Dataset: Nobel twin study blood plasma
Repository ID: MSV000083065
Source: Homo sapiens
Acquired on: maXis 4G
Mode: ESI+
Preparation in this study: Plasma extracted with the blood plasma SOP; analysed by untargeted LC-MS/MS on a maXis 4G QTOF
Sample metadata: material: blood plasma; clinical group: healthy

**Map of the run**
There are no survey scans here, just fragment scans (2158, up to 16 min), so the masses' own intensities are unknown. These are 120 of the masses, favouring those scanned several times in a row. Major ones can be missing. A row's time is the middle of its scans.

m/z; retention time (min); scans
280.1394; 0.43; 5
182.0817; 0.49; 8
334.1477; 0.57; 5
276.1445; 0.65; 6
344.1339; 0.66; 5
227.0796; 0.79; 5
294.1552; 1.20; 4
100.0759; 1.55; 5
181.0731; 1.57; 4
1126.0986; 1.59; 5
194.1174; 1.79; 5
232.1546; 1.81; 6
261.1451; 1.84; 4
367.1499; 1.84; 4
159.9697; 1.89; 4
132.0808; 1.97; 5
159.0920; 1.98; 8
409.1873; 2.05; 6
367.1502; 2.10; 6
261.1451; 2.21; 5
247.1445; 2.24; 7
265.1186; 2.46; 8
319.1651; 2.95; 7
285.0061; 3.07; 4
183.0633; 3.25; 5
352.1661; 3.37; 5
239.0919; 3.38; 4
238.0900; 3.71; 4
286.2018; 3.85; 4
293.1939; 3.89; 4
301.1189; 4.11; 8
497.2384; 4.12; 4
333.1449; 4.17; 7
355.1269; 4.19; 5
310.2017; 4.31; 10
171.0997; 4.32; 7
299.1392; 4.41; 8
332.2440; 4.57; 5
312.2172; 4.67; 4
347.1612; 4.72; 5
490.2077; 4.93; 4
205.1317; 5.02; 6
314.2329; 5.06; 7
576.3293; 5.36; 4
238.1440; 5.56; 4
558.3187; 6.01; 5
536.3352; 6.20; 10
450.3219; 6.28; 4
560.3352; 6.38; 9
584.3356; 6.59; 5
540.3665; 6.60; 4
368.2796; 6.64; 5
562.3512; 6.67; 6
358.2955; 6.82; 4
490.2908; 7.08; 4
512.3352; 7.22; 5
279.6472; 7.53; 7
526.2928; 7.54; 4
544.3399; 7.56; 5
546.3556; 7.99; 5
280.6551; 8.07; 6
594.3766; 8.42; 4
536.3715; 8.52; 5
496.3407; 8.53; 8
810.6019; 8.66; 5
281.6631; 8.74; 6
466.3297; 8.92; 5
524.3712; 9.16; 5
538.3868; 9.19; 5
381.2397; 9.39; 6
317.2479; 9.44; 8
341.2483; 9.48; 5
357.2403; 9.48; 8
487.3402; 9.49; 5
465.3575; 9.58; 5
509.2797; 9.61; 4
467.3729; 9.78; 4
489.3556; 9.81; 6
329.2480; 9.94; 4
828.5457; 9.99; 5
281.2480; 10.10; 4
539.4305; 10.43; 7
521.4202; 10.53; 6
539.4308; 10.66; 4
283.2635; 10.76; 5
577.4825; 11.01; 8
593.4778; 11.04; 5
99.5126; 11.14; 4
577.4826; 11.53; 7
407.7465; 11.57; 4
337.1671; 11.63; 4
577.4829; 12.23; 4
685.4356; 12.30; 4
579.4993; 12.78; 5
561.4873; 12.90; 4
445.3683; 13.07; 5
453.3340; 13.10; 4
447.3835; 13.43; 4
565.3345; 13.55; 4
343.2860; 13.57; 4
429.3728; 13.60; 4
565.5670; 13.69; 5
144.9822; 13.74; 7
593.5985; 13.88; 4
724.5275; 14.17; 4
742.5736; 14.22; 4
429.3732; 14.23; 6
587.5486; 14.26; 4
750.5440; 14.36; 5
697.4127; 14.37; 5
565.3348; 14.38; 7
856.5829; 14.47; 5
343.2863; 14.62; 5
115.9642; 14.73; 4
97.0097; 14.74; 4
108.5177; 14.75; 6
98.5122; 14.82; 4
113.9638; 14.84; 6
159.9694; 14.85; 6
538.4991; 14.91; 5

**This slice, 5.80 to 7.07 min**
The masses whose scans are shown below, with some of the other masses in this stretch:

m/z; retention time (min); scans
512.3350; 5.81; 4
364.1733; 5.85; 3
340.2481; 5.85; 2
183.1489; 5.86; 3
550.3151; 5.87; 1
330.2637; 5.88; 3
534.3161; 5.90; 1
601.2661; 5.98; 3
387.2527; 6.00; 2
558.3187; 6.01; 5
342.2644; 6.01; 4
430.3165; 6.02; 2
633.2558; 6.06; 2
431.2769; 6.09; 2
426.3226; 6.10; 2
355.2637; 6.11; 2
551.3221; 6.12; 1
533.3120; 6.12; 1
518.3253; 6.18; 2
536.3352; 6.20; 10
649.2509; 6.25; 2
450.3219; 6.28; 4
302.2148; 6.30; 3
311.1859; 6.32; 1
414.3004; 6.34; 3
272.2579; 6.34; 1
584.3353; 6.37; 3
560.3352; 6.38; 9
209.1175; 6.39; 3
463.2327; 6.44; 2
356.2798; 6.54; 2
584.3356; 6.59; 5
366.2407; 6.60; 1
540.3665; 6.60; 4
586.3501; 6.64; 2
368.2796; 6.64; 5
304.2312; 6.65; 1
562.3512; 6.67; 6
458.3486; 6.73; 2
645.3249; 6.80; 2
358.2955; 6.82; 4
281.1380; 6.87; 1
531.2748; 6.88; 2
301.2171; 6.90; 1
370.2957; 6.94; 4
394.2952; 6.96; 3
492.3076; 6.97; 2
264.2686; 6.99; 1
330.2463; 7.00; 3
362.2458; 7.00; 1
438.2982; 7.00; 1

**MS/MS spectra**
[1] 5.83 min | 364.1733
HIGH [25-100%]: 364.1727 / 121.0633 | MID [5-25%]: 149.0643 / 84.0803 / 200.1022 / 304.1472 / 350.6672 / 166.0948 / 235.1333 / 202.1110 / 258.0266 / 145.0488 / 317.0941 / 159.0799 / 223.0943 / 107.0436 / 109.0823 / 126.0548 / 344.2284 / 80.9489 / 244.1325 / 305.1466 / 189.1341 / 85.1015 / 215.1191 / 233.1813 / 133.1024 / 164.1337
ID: Best ion formula, uncertain: C17H27NNaO6+. This ion alone may not settle the call.

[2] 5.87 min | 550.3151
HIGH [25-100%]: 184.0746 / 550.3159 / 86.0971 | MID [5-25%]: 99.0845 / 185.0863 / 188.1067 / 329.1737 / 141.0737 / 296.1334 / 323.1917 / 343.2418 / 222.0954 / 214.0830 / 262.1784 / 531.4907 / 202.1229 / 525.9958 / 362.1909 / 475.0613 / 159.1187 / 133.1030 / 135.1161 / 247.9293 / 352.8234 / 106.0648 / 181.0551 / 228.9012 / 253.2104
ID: Ion formula C26H49NO9P+; adduct and structure open. This scan alone may not settle the call.

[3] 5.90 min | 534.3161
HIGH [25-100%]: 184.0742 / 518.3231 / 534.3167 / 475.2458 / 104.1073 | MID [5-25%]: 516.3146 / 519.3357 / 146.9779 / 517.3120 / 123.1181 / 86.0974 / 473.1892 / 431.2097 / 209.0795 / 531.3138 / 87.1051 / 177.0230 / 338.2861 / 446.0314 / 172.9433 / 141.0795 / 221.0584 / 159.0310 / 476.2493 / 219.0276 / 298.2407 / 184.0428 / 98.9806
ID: Best ion formula, uncertain: C24H50NNaO8P+. This scan alone may not settle the call.

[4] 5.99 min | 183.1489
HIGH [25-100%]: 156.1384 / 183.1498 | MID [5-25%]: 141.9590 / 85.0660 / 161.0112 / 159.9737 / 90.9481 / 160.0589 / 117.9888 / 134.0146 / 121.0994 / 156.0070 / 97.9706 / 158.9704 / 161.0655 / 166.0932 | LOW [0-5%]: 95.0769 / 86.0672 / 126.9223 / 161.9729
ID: Ion C10H19N2O+, likely [M+H]+ of C10H18N2O; structure open. This scan alone may not settle the call.
Peaks: 156.1384 = C9H18NO+ (loss of HCN); 183.1498 = precursor

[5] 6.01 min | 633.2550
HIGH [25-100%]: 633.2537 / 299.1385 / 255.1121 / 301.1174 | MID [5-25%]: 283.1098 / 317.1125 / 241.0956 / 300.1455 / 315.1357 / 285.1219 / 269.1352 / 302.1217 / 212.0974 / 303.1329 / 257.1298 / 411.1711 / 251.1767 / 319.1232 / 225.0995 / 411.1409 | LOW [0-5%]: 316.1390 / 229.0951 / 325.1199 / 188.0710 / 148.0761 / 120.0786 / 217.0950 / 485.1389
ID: Best ion formula, uncertain: C33H37N4O9+. This spectrum alone may not be enough to confirm it.
Peaks: 148.0761 = C9H10NO+; 188.0710 = C11H10NO2+; 241.0956 = C11H15NO5+•; 251.1767 = C14H23N2O2+; 257.1298 = C15H17N2O2+; 269.1352 = C9H21N2O7+; 283.1098 = C19H13N3+•; 285.1219 = C13H19NO6+•; 299.1385 = C17H19N2O3+; 300.1455 = C14H22NO6+; 316.1390 = C14H22NO7+; 319.1232 = C23H15N2+; 325.1199 = C18H17N2O4+; 411.1409 = C18H23N2O9+; 411.1711 = C26H23N2O3+; 633.2537 = precursor

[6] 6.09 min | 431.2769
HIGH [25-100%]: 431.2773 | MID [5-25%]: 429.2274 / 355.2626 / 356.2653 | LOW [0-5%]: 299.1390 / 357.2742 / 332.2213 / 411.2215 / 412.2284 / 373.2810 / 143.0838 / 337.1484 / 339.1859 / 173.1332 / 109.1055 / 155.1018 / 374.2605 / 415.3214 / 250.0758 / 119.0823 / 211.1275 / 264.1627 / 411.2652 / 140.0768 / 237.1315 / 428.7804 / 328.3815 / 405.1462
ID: Best ion formula, uncertain: C24H40NaO5+.

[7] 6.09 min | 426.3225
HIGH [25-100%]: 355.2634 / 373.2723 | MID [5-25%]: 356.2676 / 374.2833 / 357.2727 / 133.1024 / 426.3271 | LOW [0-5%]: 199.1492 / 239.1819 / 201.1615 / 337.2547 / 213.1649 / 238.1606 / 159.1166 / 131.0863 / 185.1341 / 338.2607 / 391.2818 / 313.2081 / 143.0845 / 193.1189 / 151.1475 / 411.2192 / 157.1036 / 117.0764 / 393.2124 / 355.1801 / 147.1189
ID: [M+NH4]+ of C24H40O5; a weak lead is cholic acid, CC(CCC(=O)O)C1CCC2C3C(O)CC4CC(O)CCC4(C)C3CC(O)C12C or something close to it. This scan alone may not settle the call.
Peaks: 199.1492 = C15H19+; 355.2634 = C24H35O2+; 426.3271 = precursor
Candidates for C24H40O5 [M+NH4]+, with the chance of each: cholic acid, CC(CCC(=O)O)C1CCC2C3C(O)CC4CC(O)CCC4(C)C3CC(O)C12C (8%); 1,3,12-Trihydroxycholan-24-oic acid, CC(CCC(=O)O)C1CCC2C3CCC4CC(O)CC(O)C4(C)C3CC(O)C12C (6%); 1beta,3alpha,7alpha-Trihydroxy-5beta-cholan-24-oic Acid, CC(CCC(=O)O)C1CCC2C3C(O)CC4CC(O)CC(O)C4(C)C3CCC12C (4%); avicholic acid, CC(CCC(=O)O)C1C(O)CC2C3C(O)CC4CC(O)CCC4(C)C3CCC21C (3%); not listed (79%)

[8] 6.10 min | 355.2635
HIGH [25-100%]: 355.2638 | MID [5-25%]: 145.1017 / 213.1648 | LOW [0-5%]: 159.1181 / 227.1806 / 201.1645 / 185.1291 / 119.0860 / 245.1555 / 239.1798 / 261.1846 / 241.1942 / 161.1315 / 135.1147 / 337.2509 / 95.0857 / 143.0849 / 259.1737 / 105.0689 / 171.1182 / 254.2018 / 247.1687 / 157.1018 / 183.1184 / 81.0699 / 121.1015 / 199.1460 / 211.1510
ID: Ion formula C24H35O2+; adduct and structure open.

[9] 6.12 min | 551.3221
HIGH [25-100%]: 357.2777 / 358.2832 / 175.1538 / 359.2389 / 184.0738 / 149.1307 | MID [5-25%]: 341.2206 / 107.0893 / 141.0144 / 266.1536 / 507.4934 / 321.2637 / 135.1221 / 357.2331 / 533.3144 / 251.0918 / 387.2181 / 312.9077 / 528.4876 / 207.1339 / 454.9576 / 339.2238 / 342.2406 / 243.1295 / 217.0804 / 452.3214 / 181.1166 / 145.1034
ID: Ion formula C30H47O9+; adduct and structure open. This scan alone may not settle the call. Much of the strong signal is not assigned to this ion.

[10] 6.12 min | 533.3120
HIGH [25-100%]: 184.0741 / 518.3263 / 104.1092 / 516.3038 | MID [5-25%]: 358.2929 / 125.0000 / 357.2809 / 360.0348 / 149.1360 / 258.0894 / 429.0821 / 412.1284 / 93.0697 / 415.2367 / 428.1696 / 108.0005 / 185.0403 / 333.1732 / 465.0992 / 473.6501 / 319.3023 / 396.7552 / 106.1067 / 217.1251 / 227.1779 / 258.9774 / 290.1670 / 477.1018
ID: Precursor loses C6H8O6 to 357.2809. Fragments with one fitting formula: 93.0697 C7H9+.

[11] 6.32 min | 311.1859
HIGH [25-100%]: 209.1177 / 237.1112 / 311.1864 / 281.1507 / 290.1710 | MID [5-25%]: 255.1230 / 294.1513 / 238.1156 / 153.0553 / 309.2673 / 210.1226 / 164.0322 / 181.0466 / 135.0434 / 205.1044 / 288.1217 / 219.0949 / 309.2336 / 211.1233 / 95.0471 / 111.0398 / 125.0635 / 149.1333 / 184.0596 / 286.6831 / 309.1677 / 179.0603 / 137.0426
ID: Best ion formula, uncertain: C17H27O5+. This scan alone may not settle the call. Much of the strong signal is not assigned to this ion.

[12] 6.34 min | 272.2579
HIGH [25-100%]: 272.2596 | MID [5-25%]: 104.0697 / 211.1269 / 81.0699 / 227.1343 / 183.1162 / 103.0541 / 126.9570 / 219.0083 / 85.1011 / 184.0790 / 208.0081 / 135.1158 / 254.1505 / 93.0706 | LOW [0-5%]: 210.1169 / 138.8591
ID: Best ion formula, uncertain: C16H34NO2+. This scan alone may not settle the call.

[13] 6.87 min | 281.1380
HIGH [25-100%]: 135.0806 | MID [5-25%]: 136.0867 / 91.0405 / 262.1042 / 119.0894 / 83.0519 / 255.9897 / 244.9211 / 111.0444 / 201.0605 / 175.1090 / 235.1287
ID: Best ion formula, uncertain: C15H21O5+. Much of the strong signal is not assigned to this ion.

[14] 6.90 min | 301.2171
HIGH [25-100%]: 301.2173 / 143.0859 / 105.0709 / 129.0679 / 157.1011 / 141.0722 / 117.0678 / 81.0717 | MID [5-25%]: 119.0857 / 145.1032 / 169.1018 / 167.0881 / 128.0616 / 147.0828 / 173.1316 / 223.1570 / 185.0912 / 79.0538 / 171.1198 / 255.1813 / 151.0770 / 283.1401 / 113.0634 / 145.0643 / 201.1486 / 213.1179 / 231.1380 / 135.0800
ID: Ion formula C20H29O2+; adduct and structure open. This scan alone may not settle the call. Much of the strong signal is not assigned to this ion.

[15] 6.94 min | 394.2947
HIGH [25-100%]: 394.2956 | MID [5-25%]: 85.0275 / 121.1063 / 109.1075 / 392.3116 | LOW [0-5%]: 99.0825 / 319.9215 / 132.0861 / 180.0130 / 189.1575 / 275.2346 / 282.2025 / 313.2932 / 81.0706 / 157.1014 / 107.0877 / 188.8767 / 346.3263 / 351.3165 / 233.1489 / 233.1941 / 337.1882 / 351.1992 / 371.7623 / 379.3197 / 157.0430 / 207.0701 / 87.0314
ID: Ion formula C23H40NO4+; adduct and structure open. This scan alone may not settle the call.

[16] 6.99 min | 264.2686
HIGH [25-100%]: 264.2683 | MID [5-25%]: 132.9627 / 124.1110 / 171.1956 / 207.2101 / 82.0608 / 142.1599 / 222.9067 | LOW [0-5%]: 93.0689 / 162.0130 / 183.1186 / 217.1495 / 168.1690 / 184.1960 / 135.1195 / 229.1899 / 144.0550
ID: Best ion formula, uncertain: C18H34N+. This scan alone may not settle the call.

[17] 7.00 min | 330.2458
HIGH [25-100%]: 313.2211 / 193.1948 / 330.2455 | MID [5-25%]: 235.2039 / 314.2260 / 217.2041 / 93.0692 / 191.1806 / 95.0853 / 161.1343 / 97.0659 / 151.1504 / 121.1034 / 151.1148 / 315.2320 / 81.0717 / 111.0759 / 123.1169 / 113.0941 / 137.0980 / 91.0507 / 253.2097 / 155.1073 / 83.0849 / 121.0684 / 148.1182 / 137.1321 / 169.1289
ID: Best ion formula, uncertain: C18H36NO2S+.
Peaks: 83.0849 = C6H11+; 93.0692 = C7H9+; 95.0853 = C7H11+; 121.0684 = C5H13OS+; 123.1169 = C9H15+; 137.1321 = C10H17+ (loss of C8H19NO2S); 155.1073 = C9H15O2+ (loss of C9H21NS); 191.1806 = C14H23+; 193.1948 = C14H25+ (loss of C4H11NO2S); 313.2211 = C18H33O2S+ (loss of NH3); 330.2455 = precursor

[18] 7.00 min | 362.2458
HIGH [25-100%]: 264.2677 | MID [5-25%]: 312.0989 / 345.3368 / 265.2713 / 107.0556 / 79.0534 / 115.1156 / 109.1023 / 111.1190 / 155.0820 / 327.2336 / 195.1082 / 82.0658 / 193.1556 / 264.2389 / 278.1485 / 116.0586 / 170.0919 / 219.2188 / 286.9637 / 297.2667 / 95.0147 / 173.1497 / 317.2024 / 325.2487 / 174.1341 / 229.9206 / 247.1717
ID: Ion formula C18H37NO4P+; adduct and structure open.

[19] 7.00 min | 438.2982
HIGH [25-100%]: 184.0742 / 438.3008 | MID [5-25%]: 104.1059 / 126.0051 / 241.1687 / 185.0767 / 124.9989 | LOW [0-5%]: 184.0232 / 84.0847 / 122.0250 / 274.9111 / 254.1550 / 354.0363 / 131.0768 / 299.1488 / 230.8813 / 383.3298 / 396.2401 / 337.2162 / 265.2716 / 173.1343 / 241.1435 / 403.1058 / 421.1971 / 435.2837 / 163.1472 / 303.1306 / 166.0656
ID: Ion C21H45NO6P+, likely [M+H]+ of C21H44NO6P; structure open.
Peaks: 184.0742 = C5H15NO4P+; 438.3008 = precursor

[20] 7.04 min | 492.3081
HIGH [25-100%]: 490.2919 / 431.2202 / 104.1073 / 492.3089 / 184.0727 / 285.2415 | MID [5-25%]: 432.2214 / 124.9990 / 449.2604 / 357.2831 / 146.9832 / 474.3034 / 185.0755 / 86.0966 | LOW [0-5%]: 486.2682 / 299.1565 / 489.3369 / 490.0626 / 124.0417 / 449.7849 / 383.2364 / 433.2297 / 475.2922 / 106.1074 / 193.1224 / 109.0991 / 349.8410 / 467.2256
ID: Ion formula C24H47NO7P+; adduct and structure open.

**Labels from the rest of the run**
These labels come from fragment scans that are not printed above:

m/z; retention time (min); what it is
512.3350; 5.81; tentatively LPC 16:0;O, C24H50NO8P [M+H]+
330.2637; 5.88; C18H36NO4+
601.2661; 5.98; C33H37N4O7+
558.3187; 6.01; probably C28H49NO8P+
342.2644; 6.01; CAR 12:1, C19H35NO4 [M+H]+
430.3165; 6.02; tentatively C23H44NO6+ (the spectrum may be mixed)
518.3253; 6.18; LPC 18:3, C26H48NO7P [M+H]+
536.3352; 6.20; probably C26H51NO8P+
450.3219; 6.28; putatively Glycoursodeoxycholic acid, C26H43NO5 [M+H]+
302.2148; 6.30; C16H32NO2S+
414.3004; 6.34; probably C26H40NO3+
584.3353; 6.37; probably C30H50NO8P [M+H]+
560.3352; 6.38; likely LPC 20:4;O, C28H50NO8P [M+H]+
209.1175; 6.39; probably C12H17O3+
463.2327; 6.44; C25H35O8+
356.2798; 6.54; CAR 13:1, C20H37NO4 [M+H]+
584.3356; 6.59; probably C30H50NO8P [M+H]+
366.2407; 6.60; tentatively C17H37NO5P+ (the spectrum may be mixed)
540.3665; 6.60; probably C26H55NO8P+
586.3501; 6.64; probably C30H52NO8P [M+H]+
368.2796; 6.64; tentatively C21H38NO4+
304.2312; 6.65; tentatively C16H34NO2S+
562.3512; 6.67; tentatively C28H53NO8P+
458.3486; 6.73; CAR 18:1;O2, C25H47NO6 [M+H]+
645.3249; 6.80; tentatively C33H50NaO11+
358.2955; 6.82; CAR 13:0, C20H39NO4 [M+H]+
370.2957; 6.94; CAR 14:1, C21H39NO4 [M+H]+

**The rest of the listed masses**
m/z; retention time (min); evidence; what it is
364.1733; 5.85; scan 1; tentatively C17H27NNaO6+
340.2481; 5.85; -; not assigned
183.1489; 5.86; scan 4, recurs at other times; probably C10H18N2O [M+H]+ (perhaps background, or a peak's tail)
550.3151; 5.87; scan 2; probably C26H49NO9P+
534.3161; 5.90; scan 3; tentatively C24H50NNaO8P+
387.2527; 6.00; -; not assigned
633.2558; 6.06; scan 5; tentatively C33H37N4O9+
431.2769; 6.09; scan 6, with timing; probably [M+Na]+ of the molecule that gives 426.3226 (tentatively cholic acid or an isomer)
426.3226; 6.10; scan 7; tentatively cholic acid or an isomer, C24H40O5 [M+NH4]+
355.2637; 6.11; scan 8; probably C24H35O2+
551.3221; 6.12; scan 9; probably C30H47O9+ (the spectrum may be mixed)
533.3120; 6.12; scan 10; not assigned
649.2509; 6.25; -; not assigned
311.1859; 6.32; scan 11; tentatively C17H27O5+ (the spectrum may be mixed)
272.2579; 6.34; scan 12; tentatively C16H34NO2+
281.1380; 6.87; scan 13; tentatively C15H21O5+ (the spectrum may be mixed)
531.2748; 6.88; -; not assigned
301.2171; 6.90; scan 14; probably C20H29O2+ (the spectrum may be mixed)
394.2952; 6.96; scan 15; probably C23H40NO4+
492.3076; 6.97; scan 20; probably C24H47NO7P+
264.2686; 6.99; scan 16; tentatively C18H34N+
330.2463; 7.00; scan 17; tentatively C18H36NO2S+
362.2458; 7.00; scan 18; probably C18H37NO4P+
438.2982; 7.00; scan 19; probably C21H44NO6P [M+H]+

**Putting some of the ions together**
- At 6.10 min, 2 masses probably come from one molecule, tentatively cholic acid or an isomer (C24H40O5): 426.3226 [M+NH4]+ and 431.2769 [M+Na]+.